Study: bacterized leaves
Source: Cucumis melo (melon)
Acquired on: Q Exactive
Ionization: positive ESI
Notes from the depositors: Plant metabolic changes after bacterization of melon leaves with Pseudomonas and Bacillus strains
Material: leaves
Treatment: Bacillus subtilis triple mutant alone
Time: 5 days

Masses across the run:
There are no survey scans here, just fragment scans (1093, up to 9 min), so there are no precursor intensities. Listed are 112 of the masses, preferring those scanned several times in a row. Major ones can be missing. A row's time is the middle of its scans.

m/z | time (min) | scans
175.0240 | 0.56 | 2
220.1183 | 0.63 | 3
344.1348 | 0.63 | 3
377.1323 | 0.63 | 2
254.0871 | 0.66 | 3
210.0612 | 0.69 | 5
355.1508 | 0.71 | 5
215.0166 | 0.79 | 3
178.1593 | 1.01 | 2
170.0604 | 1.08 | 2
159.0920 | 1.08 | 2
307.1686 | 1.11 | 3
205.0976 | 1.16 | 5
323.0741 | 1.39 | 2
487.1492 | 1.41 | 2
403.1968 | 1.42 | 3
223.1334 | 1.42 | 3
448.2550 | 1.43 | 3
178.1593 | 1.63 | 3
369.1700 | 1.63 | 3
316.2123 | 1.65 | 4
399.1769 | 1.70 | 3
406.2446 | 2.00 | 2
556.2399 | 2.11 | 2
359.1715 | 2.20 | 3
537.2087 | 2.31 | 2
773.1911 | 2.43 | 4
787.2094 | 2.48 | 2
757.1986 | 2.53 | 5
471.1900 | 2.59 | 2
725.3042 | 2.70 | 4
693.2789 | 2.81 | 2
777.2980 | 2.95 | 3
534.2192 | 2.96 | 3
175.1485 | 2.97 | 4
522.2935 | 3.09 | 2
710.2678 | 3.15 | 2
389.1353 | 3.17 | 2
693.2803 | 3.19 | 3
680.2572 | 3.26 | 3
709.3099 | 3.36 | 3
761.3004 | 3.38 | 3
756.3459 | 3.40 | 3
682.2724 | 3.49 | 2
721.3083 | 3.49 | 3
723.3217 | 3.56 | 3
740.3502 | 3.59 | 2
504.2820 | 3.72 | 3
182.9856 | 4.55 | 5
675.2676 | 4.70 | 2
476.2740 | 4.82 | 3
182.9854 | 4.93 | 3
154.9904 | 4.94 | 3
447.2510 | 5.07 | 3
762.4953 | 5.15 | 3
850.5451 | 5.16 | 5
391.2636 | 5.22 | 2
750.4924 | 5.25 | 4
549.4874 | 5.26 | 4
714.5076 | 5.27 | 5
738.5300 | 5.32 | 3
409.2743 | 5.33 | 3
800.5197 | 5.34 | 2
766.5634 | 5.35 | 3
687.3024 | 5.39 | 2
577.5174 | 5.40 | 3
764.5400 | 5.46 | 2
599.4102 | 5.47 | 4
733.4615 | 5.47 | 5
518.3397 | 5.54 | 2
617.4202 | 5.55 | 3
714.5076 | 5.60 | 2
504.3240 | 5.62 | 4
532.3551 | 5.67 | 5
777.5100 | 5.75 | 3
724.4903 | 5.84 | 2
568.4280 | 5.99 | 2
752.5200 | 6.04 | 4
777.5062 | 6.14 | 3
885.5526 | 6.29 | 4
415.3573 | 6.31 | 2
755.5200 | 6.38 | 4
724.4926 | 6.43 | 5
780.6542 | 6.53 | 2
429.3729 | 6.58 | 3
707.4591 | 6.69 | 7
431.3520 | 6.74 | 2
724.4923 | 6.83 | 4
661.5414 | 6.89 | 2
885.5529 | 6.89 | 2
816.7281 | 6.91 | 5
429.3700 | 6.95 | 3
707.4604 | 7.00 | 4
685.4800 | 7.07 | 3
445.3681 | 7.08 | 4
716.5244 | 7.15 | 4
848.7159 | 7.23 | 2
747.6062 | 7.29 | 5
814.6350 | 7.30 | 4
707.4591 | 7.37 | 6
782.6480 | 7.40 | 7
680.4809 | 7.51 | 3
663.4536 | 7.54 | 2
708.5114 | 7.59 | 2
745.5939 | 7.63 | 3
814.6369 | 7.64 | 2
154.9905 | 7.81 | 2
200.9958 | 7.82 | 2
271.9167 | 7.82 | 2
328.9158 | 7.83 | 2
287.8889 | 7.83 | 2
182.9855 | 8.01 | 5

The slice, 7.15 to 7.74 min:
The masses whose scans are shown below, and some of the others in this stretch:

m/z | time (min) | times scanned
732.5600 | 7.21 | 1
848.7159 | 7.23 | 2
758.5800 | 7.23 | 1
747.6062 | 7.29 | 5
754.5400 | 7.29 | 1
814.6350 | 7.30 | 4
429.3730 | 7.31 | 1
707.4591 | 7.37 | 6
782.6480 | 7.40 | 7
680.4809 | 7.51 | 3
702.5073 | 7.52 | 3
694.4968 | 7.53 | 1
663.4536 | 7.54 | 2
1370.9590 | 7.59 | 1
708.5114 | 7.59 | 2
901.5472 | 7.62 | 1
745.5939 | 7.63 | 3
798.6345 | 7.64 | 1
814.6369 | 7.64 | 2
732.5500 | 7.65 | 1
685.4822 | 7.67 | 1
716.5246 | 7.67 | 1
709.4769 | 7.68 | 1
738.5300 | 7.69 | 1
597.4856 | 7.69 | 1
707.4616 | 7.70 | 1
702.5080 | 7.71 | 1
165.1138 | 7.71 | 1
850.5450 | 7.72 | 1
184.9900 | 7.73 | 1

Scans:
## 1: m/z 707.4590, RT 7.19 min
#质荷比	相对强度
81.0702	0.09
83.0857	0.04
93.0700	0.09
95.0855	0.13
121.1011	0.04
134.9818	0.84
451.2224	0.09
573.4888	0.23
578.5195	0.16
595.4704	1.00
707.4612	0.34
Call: C38H69NaO8P+; most likely C38H69O8P as [M+Na]+. No structure assigned. Class: Glycerophospholipids.
Assigned peaks: 81.0702 = C6H9+; 83.0857 = C6H11+; 93.0700 = C7H9+; 95.0855 = C7H11+; 121.1011 = C9H13+; 134.9818 = CH5NaO4P+; 451.2224 = C22H37NaO6P+; 707.4612 = C38H69NaO8P+ (precursor)

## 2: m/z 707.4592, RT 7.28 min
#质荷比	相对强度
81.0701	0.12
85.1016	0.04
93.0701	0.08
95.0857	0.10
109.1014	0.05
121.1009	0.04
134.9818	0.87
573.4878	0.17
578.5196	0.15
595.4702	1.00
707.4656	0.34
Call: C38H69NaO8P+; most likely C38H69O8P as [M+Na]+. No structure assigned.
Assigned peaks: 81.0701 = C6H9+; 85.1016 = C6H13+; 93.0701 = C7H9+; 95.0857 = C7H11+; 109.1014 = C8H13+; 121.1009 = C9H13+; 134.9818 = CH5NaO4P+; 707.4656 = C38H69NaO8P+ (precursor)

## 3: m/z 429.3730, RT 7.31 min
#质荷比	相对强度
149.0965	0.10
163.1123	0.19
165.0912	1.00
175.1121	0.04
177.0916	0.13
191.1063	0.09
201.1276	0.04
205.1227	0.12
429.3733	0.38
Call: Composition C29H49O2+; not identified further. Class: Prenol lipids.
Assigned peaks: 149.0965 = C10H13O+; 163.1123 = C11H15O+; 165.0912 = C10H13O2+; 175.1121 = C12H15O+; 177.0916 = C11H13O2+; 191.1063 = C12H15O2+; 201.1276 = C14H17O+; 205.1227 = C13H17O2+; 429.3733 = C29H49O2+ (precursor)

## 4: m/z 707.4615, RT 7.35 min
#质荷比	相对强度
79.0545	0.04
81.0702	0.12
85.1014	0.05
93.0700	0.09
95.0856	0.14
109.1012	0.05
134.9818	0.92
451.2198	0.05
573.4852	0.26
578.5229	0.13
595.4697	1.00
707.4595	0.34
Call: C38H69NaO8P+; most likely C38H69O8P as [M+Na]+. No structure assigned. Class: Glycerophospholipids.
Assigned peaks: 79.0545 = C6H7+; 81.0702 = C6H9+; 85.1014 = C6H13+; 93.0700 = C7H9+; 95.0856 = C7H11+; 109.1012 = C8H13+; 134.9818 = CH5NaO4P+; 451.2198 = C22H37NaO6P+; 707.4595 = C38H69NaO8P+ (precursor)

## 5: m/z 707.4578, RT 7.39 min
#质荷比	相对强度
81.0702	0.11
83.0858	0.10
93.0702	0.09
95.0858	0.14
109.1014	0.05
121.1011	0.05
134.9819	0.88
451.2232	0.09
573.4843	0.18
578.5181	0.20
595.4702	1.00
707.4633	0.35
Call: C38H69NaO8P+; most likely C38H69O8P as [M+Na]+. No structure assigned. Class: Glycerophospholipids.
Assigned peaks: 81.0702 = C6H9+; 83.0858 = C6H11+; 93.0702 = C7H9+; 95.0858 = C7H11+; 109.1014 = C8H13+; 121.1011 = C9H13+; 134.9819 = CH5NaO4P+; 451.2232 = C22H37NaO6P+; 573.4843 = C35H66NaO4+; 707.4633 = C38H69NaO8P+ (precursor)

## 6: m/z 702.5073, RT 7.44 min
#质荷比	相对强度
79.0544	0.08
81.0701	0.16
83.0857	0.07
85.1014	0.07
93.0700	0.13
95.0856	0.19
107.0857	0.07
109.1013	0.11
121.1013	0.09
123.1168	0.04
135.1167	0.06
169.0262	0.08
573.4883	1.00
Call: Composition C38H73NO8P+; not identified further.
Assigned peaks: 79.0544 = C6H7+; 81.0701 = C6H9+; 83.0857 = C6H11+; 85.1014 = C6H13+; 93.0700 = C7H9+; 95.0856 = C7H11+; 107.0857 = C8H11+; 109.1013 = C8H13+; 121.1013 = C9H13+; 123.1168 = C9H15+; 135.1167 = C10H15+; 169.0262 = C4H10O5P+; 573.4883 = C37H65O4+

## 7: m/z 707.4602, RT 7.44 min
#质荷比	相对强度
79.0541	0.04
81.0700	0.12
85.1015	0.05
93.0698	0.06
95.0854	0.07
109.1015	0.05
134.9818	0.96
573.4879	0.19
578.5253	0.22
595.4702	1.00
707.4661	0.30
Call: C38H69NaO8P+; most likely C38H69O8P as [M+Na]+. No structure assigned. Class: Glycerophospholipids.
Assigned peaks: 79.0541 = C6H7+; 81.0700 = C6H9+; 85.1015 = C6H13+; 93.0698 = C7H9+; 95.0854 = C7H11+; 109.1015 = C8H13+; 134.9818 = CH5NaO4P+; 707.4661 = C38H69NaO8P+ (precursor)

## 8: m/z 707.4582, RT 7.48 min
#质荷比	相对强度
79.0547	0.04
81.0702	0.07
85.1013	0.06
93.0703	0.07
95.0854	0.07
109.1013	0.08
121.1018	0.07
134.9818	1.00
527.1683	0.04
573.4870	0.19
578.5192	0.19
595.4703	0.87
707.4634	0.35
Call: C38H69NaO8P+; most likely C38H69O8P as [M+Na]+. No structure assigned. Class: Glycerophospholipids.
Assigned peaks: 79.0547 = C6H7+; 81.0702 = C6H9+; 85.1013 = C6H13+; 93.0703 = C7H9+; 95.0854 = C7H11+; 109.1013 = C8H13+; 121.1018 = C9H13+; 134.9818 = CH5NaO4P+; 707.4634 = C38H69NaO8P+ (precursor)

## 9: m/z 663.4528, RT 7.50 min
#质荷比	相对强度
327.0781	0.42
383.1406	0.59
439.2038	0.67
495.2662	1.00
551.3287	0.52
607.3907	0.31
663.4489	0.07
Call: Composition C42H64O4P+; not identified further. Class: Organic phosphoric acids and derivatives.
Assigned peaks: 327.0781 = C18H16O4P+; 383.1406 = C22H24O4P+; 439.2038 = C26H32O4P+; 495.2662 = C30H40O4P+; 551.3287 = C34H48O4P+; 607.3907 = C38H56O4P+; 663.4489 = C42H64O4P+ (precursor)

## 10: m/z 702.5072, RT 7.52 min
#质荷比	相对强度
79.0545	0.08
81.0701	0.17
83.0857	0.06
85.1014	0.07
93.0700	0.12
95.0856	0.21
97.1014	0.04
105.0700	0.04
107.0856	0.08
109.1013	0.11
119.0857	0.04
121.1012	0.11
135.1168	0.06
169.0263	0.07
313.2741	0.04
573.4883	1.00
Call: Composition C38H73NO8P+; not identified further. Class: Glycerophospholipids.
Assigned peaks: 79.0545 = C6H7+; 81.0701 = C6H9+; 83.0857 = C6H11+; 85.1014 = C6H13+; 93.0700 = C7H9+; 95.0856 = C7H11+; 97.1014 = C7H13+; 105.0700 = C8H9+; 107.0856 = C8H11+; 109.1013 = C8H13+; 119.0857 = C9H11+; 121.1012 = C9H13+; 135.1168 = C10H15+; 169.0263 = C4H10O5P+; 313.2741 = C19H37O3+; 573.4883 = C37H65O4+

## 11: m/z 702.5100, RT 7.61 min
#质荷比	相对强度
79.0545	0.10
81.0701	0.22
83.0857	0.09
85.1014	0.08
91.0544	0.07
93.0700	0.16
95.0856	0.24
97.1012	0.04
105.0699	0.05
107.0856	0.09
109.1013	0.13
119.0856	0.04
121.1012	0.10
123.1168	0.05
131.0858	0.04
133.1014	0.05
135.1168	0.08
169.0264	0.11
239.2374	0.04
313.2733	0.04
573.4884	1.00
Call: Composition C38H73NO8P+; not identified further. Class: Glycerophospholipids.
Assigned peaks: 79.0545 = C6H7+; 81.0701 = C6H9+; 83.0857 = C6H11+; 85.1014 = C6H13+; 91.0544 = C7H7+; 93.0700 = C7H9+; 95.0856 = C7H11+; 97.1012 = C7H13+; 105.0699 = C8H9+; 107.0856 = C8H11+; 109.1013 = C8H13+; 119.0856 = C9H11+; 121.1012 = C9H13+; 123.1168 = C9H15+; 131.0858 = C10H11+; 133.1014 = C10H13+; 135.1168 = C10H15+; 169.0264 = C4H10O5P+; 239.2374 = C16H31O+; 313.2733 = C19H37O3+; 573.4884 = C37H65O4+

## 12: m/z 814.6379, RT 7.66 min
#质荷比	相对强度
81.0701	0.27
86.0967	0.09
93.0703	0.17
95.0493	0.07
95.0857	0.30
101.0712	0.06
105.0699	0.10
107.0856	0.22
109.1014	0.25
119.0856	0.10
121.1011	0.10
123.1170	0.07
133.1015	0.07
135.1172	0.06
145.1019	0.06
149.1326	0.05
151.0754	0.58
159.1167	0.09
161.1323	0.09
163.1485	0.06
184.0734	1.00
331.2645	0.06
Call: Fragments are those of a phosphatidylcholine. Mass fits PC 38:2, C46H88NO8P, as [M+H]+. Sum composition; the individual chains are not resolved.
Assigned peaks: 81.0701 = C6H9+; 86.0967 = C5H12N+; 93.0703 = C7H9+; 95.0493 = C6H7O+; 95.0857 = C7H11+; 105.0699 = C8H9+; 107.0856 = C8H11+; 109.1014 = C8H13+; 119.0856 = C9H11+; 121.1011 = C9H13+; 123.1170 = C9H15+; 133.1015 = C10H13+; 135.1172 = C10H15+; 145.1019 = C11H13+; 149.1326 = C11H17+; 151.0754 = C9H11O2+; 159.1167 = C12H15+; 161.1323 = C12H17+; 163.1485 = C12H19+; 184.0734 = C5H15NO4P+; 331.2645 = C22H35O2+

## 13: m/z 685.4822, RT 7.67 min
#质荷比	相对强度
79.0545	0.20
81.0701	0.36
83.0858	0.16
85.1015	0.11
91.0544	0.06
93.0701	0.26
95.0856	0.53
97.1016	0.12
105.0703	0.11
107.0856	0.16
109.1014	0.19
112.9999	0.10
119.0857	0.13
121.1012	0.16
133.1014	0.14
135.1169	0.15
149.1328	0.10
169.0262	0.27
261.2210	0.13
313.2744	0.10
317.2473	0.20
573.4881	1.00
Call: C38H70O8P+; most likely C38H69O8P as [M+H]+. No structure assigned. Class: Glycerophospholipids.
Assigned peaks: 79.0545 = C6H7+; 81.0701 = C6H9+; 83.0858 = C6H11+; 85.1015 = C6H13+; 91.0544 = C7H7+; 93.0701 = C7H9+; 95.0856 = C7H11+; 97.1016 = C7H13+; 105.0703 = C8H9+; 107.0856 = C8H11+; 109.1014 = C8H13+; 112.9999 = CH6O4P+; 119.0857 = C9H11+; 121.1012 = C9H13+; 133.1014 = C10H13+; 135.1169 = C10H15+; 149.1328 = C11H17+; 169.0262 = C4H10O5P+; 261.2210 = C18H29O+; 313.2744 = C19H37O3+; 317.2473 = C21H33O2+; 573.4881 = C37H65O4+

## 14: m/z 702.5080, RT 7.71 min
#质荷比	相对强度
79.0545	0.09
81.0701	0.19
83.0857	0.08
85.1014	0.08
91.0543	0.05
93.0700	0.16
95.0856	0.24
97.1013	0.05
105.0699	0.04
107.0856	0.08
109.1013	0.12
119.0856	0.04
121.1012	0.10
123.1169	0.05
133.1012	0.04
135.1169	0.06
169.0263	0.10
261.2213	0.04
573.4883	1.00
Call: Composition C38H73NO8P+; not identified further. Class: Glycerophospholipids.
Assigned peaks: 79.0545 = C6H7+; 81.0701 = C6H9+; 83.0857 = C6H11+; 85.1014 = C6H13+; 91.0543 = C7H7+; 93.0700 = C7H9+; 95.0856 = C7H11+; 97.1013 = C7H13+; 105.0699 = C8H9+; 107.0856 = C8H11+; 109.1013 = C8H13+; 119.0856 = C9H11+; 121.1012 = C9H13+; 123.1169 = C9H15+; 133.1012 = C10H13+; 135.1169 = C10H15+; 169.0263 = C4H10O5P+; 261.2213 = C18H29O+; 573.4883 = C37H65O4+

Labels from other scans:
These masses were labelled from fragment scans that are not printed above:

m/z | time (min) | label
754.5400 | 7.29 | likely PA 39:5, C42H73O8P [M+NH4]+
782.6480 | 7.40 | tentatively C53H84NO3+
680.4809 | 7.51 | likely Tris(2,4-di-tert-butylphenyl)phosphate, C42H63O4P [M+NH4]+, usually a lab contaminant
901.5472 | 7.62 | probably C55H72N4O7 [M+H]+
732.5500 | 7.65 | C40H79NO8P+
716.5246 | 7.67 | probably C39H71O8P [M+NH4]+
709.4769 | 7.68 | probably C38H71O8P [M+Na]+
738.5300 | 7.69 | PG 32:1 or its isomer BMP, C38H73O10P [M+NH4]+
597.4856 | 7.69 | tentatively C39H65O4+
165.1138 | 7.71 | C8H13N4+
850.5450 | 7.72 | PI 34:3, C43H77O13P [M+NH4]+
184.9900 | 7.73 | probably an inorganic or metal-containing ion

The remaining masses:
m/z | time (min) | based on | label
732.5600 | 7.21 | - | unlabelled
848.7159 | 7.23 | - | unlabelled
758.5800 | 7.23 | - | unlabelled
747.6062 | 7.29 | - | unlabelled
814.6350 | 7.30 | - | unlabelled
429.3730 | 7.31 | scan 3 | C29H49O2+
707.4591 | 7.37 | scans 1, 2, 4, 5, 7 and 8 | probably C38H69O8P [M+Na]+
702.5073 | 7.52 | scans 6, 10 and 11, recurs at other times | C38H73NO8P+ (perhaps background, or a peak's tail)
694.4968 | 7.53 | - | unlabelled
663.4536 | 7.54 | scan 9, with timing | probably [M+H]+ of the molecule that gives 680.4809 (likely Tris(2,4-di-tert-butylphenyl)phosphate), usually a lab contaminant
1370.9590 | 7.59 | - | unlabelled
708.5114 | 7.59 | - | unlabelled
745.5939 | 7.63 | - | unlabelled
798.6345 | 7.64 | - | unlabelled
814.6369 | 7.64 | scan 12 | PC 38:2, C46H88NO8P [M+H]+
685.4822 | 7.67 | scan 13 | probably C38H69O8P [M+H]+
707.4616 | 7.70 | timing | probably [M+Na]+ of the molecule that gives 685.4822 (C38H69O8P)
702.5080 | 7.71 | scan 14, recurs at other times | C38H73NO8P+ (perhaps background, or a peak's tail)

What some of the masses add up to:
- At 7.51 min, 2 masses probably come from one molecule, likely Tris(2,4-di-tert-butylphenyl)phosphate (C42H63O4P), usually a lab contaminant: 680.4809 [M+NH4]+ and 663.4536 [M+H]+.
- At 7.67 min, 2 masses probably come from one molecule, C38H69O8P: 685.4822 [M+H]+ and 707.4616 [M+Na]+.